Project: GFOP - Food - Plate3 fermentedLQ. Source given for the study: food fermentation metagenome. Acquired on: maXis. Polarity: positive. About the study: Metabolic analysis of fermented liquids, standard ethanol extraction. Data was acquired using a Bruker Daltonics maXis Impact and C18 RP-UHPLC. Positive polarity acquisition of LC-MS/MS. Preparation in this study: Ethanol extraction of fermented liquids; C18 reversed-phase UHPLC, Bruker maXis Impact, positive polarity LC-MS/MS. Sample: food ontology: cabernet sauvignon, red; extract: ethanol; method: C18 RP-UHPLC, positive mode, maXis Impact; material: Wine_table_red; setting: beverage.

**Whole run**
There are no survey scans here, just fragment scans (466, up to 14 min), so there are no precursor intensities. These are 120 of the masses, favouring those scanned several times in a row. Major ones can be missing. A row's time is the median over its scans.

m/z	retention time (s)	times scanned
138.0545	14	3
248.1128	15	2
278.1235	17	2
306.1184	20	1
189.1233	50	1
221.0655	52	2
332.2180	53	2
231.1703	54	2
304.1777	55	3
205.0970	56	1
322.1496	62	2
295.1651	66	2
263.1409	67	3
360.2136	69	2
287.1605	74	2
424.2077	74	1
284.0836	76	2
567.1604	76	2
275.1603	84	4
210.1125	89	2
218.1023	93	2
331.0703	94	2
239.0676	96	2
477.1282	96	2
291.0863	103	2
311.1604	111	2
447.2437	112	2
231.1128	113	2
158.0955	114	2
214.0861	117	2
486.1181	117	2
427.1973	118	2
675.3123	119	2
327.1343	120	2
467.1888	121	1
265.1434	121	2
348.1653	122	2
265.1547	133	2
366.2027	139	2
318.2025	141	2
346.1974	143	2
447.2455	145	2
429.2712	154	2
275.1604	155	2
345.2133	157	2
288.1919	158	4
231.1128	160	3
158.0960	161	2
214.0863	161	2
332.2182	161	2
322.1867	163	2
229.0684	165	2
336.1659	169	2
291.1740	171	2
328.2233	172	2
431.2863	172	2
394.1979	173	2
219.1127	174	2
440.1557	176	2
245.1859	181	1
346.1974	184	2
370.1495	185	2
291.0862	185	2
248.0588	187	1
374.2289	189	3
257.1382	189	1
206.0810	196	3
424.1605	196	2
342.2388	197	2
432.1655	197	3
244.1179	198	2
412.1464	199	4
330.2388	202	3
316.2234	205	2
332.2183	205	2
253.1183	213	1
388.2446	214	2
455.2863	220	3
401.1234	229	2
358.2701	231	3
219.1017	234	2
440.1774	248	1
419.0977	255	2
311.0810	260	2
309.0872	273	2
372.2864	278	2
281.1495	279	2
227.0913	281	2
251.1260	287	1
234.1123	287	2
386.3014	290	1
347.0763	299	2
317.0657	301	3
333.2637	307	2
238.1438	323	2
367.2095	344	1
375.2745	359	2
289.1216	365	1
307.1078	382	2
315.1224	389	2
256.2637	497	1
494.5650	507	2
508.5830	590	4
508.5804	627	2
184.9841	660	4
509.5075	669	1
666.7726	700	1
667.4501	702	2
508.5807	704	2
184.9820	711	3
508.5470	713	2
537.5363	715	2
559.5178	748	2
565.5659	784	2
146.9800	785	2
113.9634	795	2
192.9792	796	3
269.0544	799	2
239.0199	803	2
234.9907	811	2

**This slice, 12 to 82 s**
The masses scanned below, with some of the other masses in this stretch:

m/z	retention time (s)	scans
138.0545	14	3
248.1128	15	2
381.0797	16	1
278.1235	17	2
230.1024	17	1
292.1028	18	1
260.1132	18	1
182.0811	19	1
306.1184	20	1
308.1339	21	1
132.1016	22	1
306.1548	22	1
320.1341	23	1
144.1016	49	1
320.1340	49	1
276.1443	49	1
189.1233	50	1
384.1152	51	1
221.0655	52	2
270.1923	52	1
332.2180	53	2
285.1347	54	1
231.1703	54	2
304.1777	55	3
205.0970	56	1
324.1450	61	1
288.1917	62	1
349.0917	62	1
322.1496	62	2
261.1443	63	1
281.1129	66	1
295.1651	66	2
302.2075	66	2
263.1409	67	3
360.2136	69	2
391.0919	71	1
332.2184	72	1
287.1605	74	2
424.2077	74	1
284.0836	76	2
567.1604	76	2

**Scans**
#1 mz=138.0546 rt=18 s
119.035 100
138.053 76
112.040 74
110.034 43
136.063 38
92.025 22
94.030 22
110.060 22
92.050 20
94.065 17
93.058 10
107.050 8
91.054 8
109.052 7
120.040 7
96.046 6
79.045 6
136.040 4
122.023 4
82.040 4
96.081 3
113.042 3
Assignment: Composition C7H8NO2+; not identified further. This scan alone may not settle the call.

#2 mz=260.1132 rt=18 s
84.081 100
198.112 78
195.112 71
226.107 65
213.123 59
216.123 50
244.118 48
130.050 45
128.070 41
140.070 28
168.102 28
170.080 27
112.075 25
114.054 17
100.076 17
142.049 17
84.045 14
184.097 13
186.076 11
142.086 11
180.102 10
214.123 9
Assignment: Ion formula probably C11H18NO6+.
Peak formulas, by exact mass:
84.045: C4H6NO+
84.081: C5H10N+
100.076: C5H10NO+
112.075: C6H10NO+
114.054: C5H8NO2+
128.070: C6H10NO2+
130.050: C5H8NO3+
140.070: C7H10NO2+
142.049: C6H8NO3+
142.086: C7H12NO2+
168.102: C9H14NO2+ (C2H4O4 lost)
170.080: C8H12NO3+ (C3H6O3 lost)
180.102: C10H14NO2+ (CH4O4 lost)
184.097: C9H14NO3+ (C2H4O3 lost)
186.076: C8H12NO4+ (C3H6O2 lost)
198.112: C10H16NO3+ (CH2O3 lost)
216.123: C10H18NO4+ (CO2 lost)

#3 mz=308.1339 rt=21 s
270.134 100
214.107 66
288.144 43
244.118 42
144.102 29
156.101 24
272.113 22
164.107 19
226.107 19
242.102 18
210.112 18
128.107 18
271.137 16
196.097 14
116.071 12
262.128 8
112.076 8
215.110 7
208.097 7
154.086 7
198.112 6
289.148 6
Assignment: Likely formula C12H21NO8 ([M+H]+, ion C12H22NO8+).
Peak formulas, by exact mass:
112.076: C6H10NO+
116.071: C5H10NO2+
128.107: C7H14NO+
144.102: C7H14NO2+
154.086: C8H12NO2+
156.101: C8H14NO2+
164.107: C10H14NO+
196.097: C10H14NO3+
198.112: C10H16NO3+
208.097: C11H14NO3+
210.112: C11H16NO3+
214.107: C10H16NO4+ (C2H6O4 lost)
226.107: C11H16NO4+
242.102: C11H16NO5+
244.118: C11H18NO5+ (CH2O2 + H2O lost)
262.128: C11H20NO6+ (CH2O2 lost)
272.113: C12H18NO6+ (2 H2O lost)
Possible structures for C12H21NO8 [M+H]+ (probability):
5% CC(C)CC(NC(=O)C(O)C(O)C(O)C(O)C=O)C(=O)O (in silico)
5% CC(C)CC(NC(=O)C1OC(O)C(O)C(O)C1O)C(=O)O (in silico)
90% other

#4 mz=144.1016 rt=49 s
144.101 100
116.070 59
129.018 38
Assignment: Ion formula probably C7H14NO2+. Possibly formed in the source.
Peak formulas, by exact mass:
116.070: C5H10NO2+ (C2H4 lost)
144.101: C7H14NO2+ (precursor)

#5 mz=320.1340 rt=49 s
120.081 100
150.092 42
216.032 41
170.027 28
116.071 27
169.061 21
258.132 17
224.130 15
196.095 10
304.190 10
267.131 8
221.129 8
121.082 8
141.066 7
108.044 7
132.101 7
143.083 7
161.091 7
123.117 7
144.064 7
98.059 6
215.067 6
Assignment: Ion formula probably C13H22NO8+.
Peak formulas, by exact mass:
98.059: C5H8NO+
108.044: C6H6NO+
116.071: C5H10NO2+
120.081: C8H10N+
123.117: C9H15+
132.101: C6H14NO2+
150.092: C9H12NO+

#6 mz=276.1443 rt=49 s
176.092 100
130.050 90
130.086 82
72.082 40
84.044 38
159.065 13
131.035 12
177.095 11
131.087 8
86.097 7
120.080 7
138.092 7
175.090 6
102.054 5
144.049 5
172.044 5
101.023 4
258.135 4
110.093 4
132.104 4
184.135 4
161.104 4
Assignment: Likely formula C12H21NO6 ([M+H]+, ion C12H22NO6+).
Peak formulas, by exact mass:
84.044: C4H6NO+
86.097: C5H12N+
101.023: C4H5O3+
130.050: C5H8NO3+
130.086: C6H12NO2+
138.092: C8H12NO+
159.065: C7H11O4+
176.092: C7H14NO4+

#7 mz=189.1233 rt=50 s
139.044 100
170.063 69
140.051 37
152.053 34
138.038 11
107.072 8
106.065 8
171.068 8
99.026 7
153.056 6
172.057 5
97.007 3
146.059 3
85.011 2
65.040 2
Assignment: Likely formula C8H16N2O3 ([M+H]+, ion C8H17N2O3+). Some main peaks are unassigned, so the spectrum may be mixed.

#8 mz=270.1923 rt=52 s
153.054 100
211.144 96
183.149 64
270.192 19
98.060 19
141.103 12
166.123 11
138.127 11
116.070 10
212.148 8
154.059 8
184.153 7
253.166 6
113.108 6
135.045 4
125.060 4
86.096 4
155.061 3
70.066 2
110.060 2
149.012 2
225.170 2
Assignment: Composition C12H24N5O2+; not identified further.
Peak formulas, by exact mass:
98.060: C5H8NO+
113.108: C6H13N2+
116.070: C5H10NO2+
125.060: C7H9O2+
138.127: C9H16N+
141.103: C7H13N2O+
166.123: C10H16NO+
183.149: C10H19N2O+ (C2H5N3O lost)
211.144: C11H19N2O2+ (CH5N3 lost)
253.166: C12H21N4O2+ (NH3 lost)
270.192: C12H24N5O2+ (precursor)

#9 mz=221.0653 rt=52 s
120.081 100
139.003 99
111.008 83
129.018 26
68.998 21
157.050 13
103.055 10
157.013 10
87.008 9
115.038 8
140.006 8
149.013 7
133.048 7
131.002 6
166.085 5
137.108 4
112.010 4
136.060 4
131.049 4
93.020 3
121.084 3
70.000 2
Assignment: Neutral losses: CH2O2 + H2O to 157.050. Low-mass fragments fit 157.050 C7H9O4+, 129.018 C5H5O4+, 87.008 C3H3O3+. No confident formula. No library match.

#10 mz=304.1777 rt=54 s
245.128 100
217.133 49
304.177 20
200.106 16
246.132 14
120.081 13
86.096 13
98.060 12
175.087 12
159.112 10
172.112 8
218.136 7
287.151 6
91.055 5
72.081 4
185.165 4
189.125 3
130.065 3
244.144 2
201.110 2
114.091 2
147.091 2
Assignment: Likely N=C(N)NCCCC1NC(=O)C(Cc2ccccc2)NC1=O or a close isomer (C15H21N5O2, [M+H]+).
Peak formulas, by exact mass:
72.081: C4H10N+
86.096: C5H12N+
91.055: C7H7+
98.060: C5H8NO+
120.081: C8H10N+
159.112: C7H15N2O2+
172.112: C12H14N+
175.087: C10H11N2O+
200.106: C13H14NO+
217.133: C13H17N2O+ (C2H5N3O lost)
245.128: C14H17N2O2+ (CH5N3 lost)
304.177: C15H22N5O2+ (precursor)

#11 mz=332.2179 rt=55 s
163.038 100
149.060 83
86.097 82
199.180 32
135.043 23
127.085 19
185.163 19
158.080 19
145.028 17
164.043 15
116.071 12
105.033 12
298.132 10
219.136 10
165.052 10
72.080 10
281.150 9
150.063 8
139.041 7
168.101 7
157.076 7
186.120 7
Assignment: Ion formula probably C15H30N3O5+. This scan alone may not settle the call.
Peak formulas, by exact mass:
72.080: C4H10N+
86.097: C5H12N+
105.033: C7H5O+
116.071: C5H10NO2+
135.043: C6H5N3O+•
145.028: C9H5O2+
149.060: C9H9O2+
157.076: C10H9N2+
163.038: C9H7O3+
168.101: C9H14NO2+
199.180: C11H23N2O+
219.136: C12H17N3O+•

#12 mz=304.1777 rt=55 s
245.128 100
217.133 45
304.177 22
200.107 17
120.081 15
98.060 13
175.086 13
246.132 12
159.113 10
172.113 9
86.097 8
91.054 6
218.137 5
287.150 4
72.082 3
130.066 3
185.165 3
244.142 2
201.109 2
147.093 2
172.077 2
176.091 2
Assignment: Likely N=C(N)NCCCC1NC(=O)C(Cc2ccccc2)NC1=O or a close isomer (C15H21N5O2, [M+H]+).
Peak formulas, by exact mass:
86.097: C5H12N+
91.054: C7H7+
98.060: C5H8NO+
120.081: C8H10N+
159.113: C7H15N2O2+
172.113: C12H14N+
175.086: C10H11N2O+
200.107: C13H14NO+
217.133: C13H17N2O+ (C2H5N3O lost)
245.128: C14H17N2O2+ (CH5N3 lost)
304.177: C15H22N5O2+ (precursor)

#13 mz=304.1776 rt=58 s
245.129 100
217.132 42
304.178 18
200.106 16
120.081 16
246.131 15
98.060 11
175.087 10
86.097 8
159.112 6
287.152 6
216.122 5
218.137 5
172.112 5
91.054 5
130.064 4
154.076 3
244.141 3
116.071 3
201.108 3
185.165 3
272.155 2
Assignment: Likely N=C(N)NCCCC1NC(=O)C(Cc2ccccc2)NC1=O or a close isomer (C15H21N5O2, [M+H]+).
Peak formulas, by exact mass:
86.097: C5H12N+
91.054: C7H7+
98.060: C5H8NO+
120.081: C8H10N+
159.112: C7H15N2O2+
172.112: C12H14N+
175.087: C10H11N2O+
200.106: C13H14NO+
245.129: C14H17N2O2+ (CH5N3 lost)
304.178: C15H22N5O2+ (precursor)

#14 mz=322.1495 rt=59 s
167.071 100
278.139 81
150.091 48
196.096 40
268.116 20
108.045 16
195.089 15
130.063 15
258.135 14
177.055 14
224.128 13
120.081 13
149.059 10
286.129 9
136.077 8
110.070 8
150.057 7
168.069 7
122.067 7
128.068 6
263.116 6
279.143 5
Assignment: Ion formula probably C13H24NO8+.
Peak formulas, by exact mass:
108.045: C6H6NO+
120.081: C8H10N+
149.059: C9H9O2+
150.091: C9H12NO+
167.071: C9H11O3+
177.055: C10H9O3+
195.089: C10H13NO3+•
196.096: C10H14NO3+
224.128: C12H18NO3+
286.129: C13H20NO6+ (2 H2O lost)

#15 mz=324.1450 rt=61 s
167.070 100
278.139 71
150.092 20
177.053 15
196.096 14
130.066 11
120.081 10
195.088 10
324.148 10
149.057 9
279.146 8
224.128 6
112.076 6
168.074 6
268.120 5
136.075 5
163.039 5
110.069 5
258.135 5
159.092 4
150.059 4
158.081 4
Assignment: Neutral losses: CH2O2 to 278.139. Low-mass fragments fit 120.081 C8H10N+. No confident formula. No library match.

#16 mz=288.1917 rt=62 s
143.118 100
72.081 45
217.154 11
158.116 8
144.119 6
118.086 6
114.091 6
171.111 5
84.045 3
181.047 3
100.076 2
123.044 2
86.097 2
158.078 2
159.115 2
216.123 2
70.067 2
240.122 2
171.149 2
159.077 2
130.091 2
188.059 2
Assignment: [M+H]+ of C13H25N3O4; a weak lead is Ala-Val-Val, CC(N)C(=O)NC(C(=O)NC(C(=O)O)C(C)C)C(C)C or something close to it.
Peak formulas, by exact mass:
72.081: C4H10N+
114.091: C6H12NO+
118.086: C5H12NO2+
143.118: C7H15N2O+
217.154: C10H21N2O3+ (C3H5NO lost)

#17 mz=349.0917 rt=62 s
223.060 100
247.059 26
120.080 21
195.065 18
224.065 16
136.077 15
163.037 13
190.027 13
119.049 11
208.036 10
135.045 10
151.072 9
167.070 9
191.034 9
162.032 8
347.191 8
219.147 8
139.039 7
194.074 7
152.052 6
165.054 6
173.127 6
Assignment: Low-mass fragments fit 139.039 C7H7O3+, 120.080 C8H10N+. Often a marker: 120.080 (phenylalanine immonium); isomers are possible. No confident formula. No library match.

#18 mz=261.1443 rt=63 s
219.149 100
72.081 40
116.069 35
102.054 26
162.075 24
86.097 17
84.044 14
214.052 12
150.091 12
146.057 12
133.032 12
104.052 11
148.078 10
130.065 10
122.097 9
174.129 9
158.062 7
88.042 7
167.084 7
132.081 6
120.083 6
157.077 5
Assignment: Composition C11H21N2O5+; not identified further. This scan alone may not settle the call.

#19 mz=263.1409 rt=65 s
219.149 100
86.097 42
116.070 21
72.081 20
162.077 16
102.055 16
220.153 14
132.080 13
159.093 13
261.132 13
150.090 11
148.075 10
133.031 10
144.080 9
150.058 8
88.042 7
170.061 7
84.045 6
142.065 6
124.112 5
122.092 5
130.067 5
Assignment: Low-mass fragments fit 124.112 C8H14N+, 116.070 C5H10NO2+, 102.055 C4H8NO2+, 86.097 C5H12N+, 72.081 C4H10N+. Often a marker: 86.097 (leucine or isoleucine immonium); isomers are possible. No confident formula. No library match.

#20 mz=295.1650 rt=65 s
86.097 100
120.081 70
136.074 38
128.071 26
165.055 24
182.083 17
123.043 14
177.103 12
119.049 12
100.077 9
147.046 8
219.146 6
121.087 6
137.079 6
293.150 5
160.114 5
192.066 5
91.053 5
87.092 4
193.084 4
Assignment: Low-mass fragments fit 120.081 C8H10N+, 86.097 C5H12N+. Often a marker: 120.081 (phenylalanine immonium), 86.097 (leucine or isoleucine immonium); isomers are possible. No confident formula. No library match.

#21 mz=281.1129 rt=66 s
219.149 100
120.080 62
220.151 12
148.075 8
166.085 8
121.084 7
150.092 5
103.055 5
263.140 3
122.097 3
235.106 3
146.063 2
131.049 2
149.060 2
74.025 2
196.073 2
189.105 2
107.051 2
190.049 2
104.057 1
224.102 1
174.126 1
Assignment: Composition C13H17N2O5+; not identified further. This scan alone may not settle the call. Some main peaks are unassigned, so the spectrum may be mixed.

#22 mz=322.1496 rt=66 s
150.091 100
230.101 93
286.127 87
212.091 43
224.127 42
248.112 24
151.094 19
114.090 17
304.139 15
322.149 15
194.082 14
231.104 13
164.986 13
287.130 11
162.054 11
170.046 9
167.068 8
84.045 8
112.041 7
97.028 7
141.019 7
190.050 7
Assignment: Ion formula probably C13H24NO8+.
Peak formulas, by exact mass:
84.045: C4H6NO+
97.028: C5H5O2+
141.019: C6H5O4+
150.091: C9H12NO+
190.050: C10H8NO3+
212.091: C10H14NO4+
224.127: C12H18NO3+
230.101: C10H16NO5+ (C3H8O3 lost)
248.112: C10H18NO6+ (C3H6O2 lost)
304.139: C13H22NO7+ (H2O lost)
322.149: C13H24NO8+ (precursor)
Possible structures for C13H23NO8 [M+H]+ (probability):
14% Salbostatin, OCC1=CC(NC2COC(CO)C(O)C2O)C(O)C(O)C1O
9% CC1OC(O)C(O)C(O)C1NC1C=C(CO)C(O)C(O)C1O
77% other

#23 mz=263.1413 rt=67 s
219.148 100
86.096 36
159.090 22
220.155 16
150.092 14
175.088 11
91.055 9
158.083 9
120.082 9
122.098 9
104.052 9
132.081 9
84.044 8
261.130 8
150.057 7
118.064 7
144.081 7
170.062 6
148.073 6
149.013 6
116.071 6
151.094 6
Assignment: Low-mass fragments fit 150.092 C9H12NO+, 116.071 C5H10NO2+, 86.096 C5H12N+, 84.044 C4H6NO+. Often a marker: 86.096 (leucine or isoleucine immonium); isomers are possible. No confident formula. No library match.

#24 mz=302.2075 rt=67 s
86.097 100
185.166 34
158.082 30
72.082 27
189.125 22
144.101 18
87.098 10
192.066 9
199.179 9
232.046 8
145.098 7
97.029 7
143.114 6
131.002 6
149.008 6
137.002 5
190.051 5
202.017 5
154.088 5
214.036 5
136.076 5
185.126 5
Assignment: Likely formula C14H27N3O4 ([M+H]+, ion C14H28N3O4+).
Peak formulas, by exact mass:
86.097: C5H12N+
97.029: C5H5O2+
136.076: C8H10NO+
158.082: C7H12NO3+
189.125: C11H15N3+•
Possible structures for C14H27N3O4 [M+H]+ (probability):
22% Leu-Ala-Val, CC(C)CC(N)C(=O)NC(C)C(=O)NC(C(=O)O)C(C)C
8% Leu-Val-Ala, CC(C)CC(N)C(=O)NC(C(=O)NC(C)C(=O)O)C(C)C
4% CC(C)CC(N)C(=O)NCC(=O)NC(CC(C)C)C(=O)O
3% Ile-Val-Ala, CCC(C)C(N)C(=O)NC(C(=O)NC(C)C(=O)O)C(C)C
63% other

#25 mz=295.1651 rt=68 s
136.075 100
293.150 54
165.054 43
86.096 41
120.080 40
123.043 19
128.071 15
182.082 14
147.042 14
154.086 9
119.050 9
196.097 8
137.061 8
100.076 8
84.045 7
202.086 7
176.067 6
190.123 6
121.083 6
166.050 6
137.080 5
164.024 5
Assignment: [M+H]+ of C15H22N2O4; a weak lead is H-Leu-Tyr-OH, CC(C)CC(N)C(=O)NC(Cc1ccc(O)cc1)C(=O)O or something close to it.
Peak formulas, by exact mass:
84.045: C4H6NO+
86.096: C5H12N+
100.076: C5H10NO+
120.080: C8H10N+
123.043: C7H7O2+
128.071: C6H10NO2+
136.075: C8H10NO+
154.086: C8H12NO2+
165.054: C9H9O3+
166.050: C8H8NO3+
182.082: C9H12NO3+
190.123: C12H16NO+
196.097: C10H14NO3+ (C5H9NO lost)
202.086: C12H12NO2+

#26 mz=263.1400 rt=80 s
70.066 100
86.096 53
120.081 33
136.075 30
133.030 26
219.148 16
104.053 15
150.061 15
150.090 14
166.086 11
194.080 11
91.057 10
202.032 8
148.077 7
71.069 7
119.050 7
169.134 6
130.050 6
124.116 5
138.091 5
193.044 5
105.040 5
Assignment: Ion formula probably C14H19N2O3+. This scan alone may not settle the call.

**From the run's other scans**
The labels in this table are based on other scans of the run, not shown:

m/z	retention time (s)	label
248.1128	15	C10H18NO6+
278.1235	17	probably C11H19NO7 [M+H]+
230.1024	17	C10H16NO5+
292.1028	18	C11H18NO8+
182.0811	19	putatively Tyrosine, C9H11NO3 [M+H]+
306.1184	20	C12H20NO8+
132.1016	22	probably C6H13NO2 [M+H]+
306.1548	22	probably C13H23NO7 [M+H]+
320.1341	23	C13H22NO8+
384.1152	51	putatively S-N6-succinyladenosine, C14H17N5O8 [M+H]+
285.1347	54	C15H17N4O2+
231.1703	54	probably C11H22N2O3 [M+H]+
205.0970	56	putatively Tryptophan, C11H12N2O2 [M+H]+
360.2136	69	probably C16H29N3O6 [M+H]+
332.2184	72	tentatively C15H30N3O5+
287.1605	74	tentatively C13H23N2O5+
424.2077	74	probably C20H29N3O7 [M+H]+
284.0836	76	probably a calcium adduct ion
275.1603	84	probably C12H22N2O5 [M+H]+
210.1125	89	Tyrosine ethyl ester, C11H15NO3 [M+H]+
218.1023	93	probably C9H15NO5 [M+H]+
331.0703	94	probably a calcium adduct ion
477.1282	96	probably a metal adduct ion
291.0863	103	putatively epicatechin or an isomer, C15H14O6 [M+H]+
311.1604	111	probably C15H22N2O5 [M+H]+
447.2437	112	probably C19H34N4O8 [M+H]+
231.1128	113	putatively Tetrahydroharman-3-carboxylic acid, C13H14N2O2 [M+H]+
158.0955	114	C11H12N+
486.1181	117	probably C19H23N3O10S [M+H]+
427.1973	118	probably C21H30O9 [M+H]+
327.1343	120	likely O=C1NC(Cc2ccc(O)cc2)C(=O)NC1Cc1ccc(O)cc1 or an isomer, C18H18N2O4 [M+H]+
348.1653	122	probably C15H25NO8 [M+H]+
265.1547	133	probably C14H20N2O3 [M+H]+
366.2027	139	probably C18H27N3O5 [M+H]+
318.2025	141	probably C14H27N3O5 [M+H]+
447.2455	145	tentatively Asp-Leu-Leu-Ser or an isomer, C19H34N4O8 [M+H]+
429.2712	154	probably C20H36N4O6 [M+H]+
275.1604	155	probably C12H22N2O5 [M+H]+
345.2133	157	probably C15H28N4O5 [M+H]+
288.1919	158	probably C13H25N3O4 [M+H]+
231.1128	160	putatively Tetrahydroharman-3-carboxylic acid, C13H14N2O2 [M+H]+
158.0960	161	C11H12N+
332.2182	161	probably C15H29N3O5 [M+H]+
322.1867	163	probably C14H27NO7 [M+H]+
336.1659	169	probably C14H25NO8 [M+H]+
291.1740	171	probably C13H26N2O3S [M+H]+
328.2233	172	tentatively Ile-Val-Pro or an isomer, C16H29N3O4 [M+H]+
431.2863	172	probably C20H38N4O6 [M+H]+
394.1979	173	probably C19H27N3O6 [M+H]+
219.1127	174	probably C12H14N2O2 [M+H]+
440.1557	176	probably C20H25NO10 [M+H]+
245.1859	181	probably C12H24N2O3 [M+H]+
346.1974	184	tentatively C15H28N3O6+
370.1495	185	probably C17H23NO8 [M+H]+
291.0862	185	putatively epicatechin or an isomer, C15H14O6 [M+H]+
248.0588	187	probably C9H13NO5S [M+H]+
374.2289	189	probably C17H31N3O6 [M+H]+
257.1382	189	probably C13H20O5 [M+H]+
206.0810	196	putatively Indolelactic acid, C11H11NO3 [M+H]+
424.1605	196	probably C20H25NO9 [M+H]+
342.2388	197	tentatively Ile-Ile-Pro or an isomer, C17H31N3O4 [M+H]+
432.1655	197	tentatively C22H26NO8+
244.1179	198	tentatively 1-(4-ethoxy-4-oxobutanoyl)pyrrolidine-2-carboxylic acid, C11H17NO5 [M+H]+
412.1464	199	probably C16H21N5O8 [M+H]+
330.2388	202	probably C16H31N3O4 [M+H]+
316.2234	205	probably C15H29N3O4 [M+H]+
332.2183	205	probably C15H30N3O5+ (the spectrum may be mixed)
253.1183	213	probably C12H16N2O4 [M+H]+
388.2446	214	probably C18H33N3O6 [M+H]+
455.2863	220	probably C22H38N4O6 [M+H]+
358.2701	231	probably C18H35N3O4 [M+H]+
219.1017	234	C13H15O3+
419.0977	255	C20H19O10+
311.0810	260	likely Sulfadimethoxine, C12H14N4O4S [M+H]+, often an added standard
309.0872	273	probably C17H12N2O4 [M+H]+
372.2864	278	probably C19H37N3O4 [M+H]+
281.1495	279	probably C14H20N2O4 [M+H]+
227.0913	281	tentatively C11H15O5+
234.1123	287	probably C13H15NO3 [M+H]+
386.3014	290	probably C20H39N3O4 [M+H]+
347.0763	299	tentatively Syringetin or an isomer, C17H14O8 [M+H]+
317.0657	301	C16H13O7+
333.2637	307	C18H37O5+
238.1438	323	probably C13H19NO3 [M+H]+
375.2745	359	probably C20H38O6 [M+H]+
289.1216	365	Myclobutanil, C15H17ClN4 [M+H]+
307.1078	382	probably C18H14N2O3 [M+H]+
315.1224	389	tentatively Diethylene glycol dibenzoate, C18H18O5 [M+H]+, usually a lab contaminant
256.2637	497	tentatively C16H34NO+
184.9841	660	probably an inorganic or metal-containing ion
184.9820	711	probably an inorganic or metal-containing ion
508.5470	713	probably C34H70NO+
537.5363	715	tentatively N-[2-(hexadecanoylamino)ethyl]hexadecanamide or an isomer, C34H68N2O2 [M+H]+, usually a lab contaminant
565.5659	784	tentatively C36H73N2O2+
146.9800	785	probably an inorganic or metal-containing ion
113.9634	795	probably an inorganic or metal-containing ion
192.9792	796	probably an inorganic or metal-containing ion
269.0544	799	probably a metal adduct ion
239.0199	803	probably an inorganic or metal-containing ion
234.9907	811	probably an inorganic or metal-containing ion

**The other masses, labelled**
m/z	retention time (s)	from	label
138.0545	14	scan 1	probably C7H8NO2+
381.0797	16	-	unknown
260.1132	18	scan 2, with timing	probably [M+H-H2O]+ of the molecule that gives 278.1235 (C11H19NO7)
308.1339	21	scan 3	probably C12H21NO8 [M+H]+
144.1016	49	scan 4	tentatively C7H14NO2+
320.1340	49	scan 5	tentatively C13H22NO8+
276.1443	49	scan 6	probably C12H21NO6 [M+H]+
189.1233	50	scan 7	probably C8H16N2O3 [M+H]+ (the spectrum may be mixed)
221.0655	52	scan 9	unknown
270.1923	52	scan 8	C12H24N5O2+
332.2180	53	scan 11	tentatively C15H30N3O5+
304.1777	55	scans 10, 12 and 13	likely N=C(N)NCCCC1NC(=O)C(Cc2ccccc2)NC1=O or an isomer, C15H21N5O2 [M+H]+
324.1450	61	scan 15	unknown
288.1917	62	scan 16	tentatively Ala-Val-Val or an isomer, C13H25N3O4 [M+H]+
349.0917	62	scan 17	unknown
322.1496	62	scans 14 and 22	tentatively C13H24NO8+
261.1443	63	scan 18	probably C11H21N2O5+
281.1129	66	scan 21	probably C13H17N2O5+ (the spectrum may be mixed)
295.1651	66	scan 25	tentatively H-Leu-Tyr-OH or an isomer, C15H22N2O4 [M+H]+
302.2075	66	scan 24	probably C14H27N3O4 [M+H]+
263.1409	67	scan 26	tentatively C14H19N2O3+
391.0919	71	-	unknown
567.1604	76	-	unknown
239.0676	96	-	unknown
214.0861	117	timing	probably [M+H-NH3]+ of the molecule that gives 231.1128 (putatively Tetrahydroharman-3-carboxylic acid)
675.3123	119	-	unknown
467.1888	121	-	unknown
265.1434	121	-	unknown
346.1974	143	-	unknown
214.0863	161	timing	probably [M+H-NH3]+ of the molecule that gives 231.1128 (putatively Tetrahydroharman-3-carboxylic acid)
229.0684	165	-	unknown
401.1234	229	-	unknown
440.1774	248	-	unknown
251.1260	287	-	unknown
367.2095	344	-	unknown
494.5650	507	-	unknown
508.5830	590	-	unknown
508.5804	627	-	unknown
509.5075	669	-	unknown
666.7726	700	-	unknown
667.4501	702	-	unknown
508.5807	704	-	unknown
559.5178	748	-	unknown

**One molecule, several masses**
- At 17 s, 2 masses probably come from one molecule, C11H19NO7: 278.1235 [M+H]+ and 260.1132 [M+H-H2O]+.
- At 113 s, 2 masses probably come from one molecule, putatively Tetrahydroharman-3-carboxylic acid (C13H14N2O2): 231.1128 [M+H]+ and 214.0861 [M+H-NH3]+.
- At 160 s, 2 masses probably come from one molecule, putatively Tetrahydroharman-3-carboxylic acid (C13H14N2O2): 231.1128 [M+H]+ and 214.0863 [M+H-NH3]+.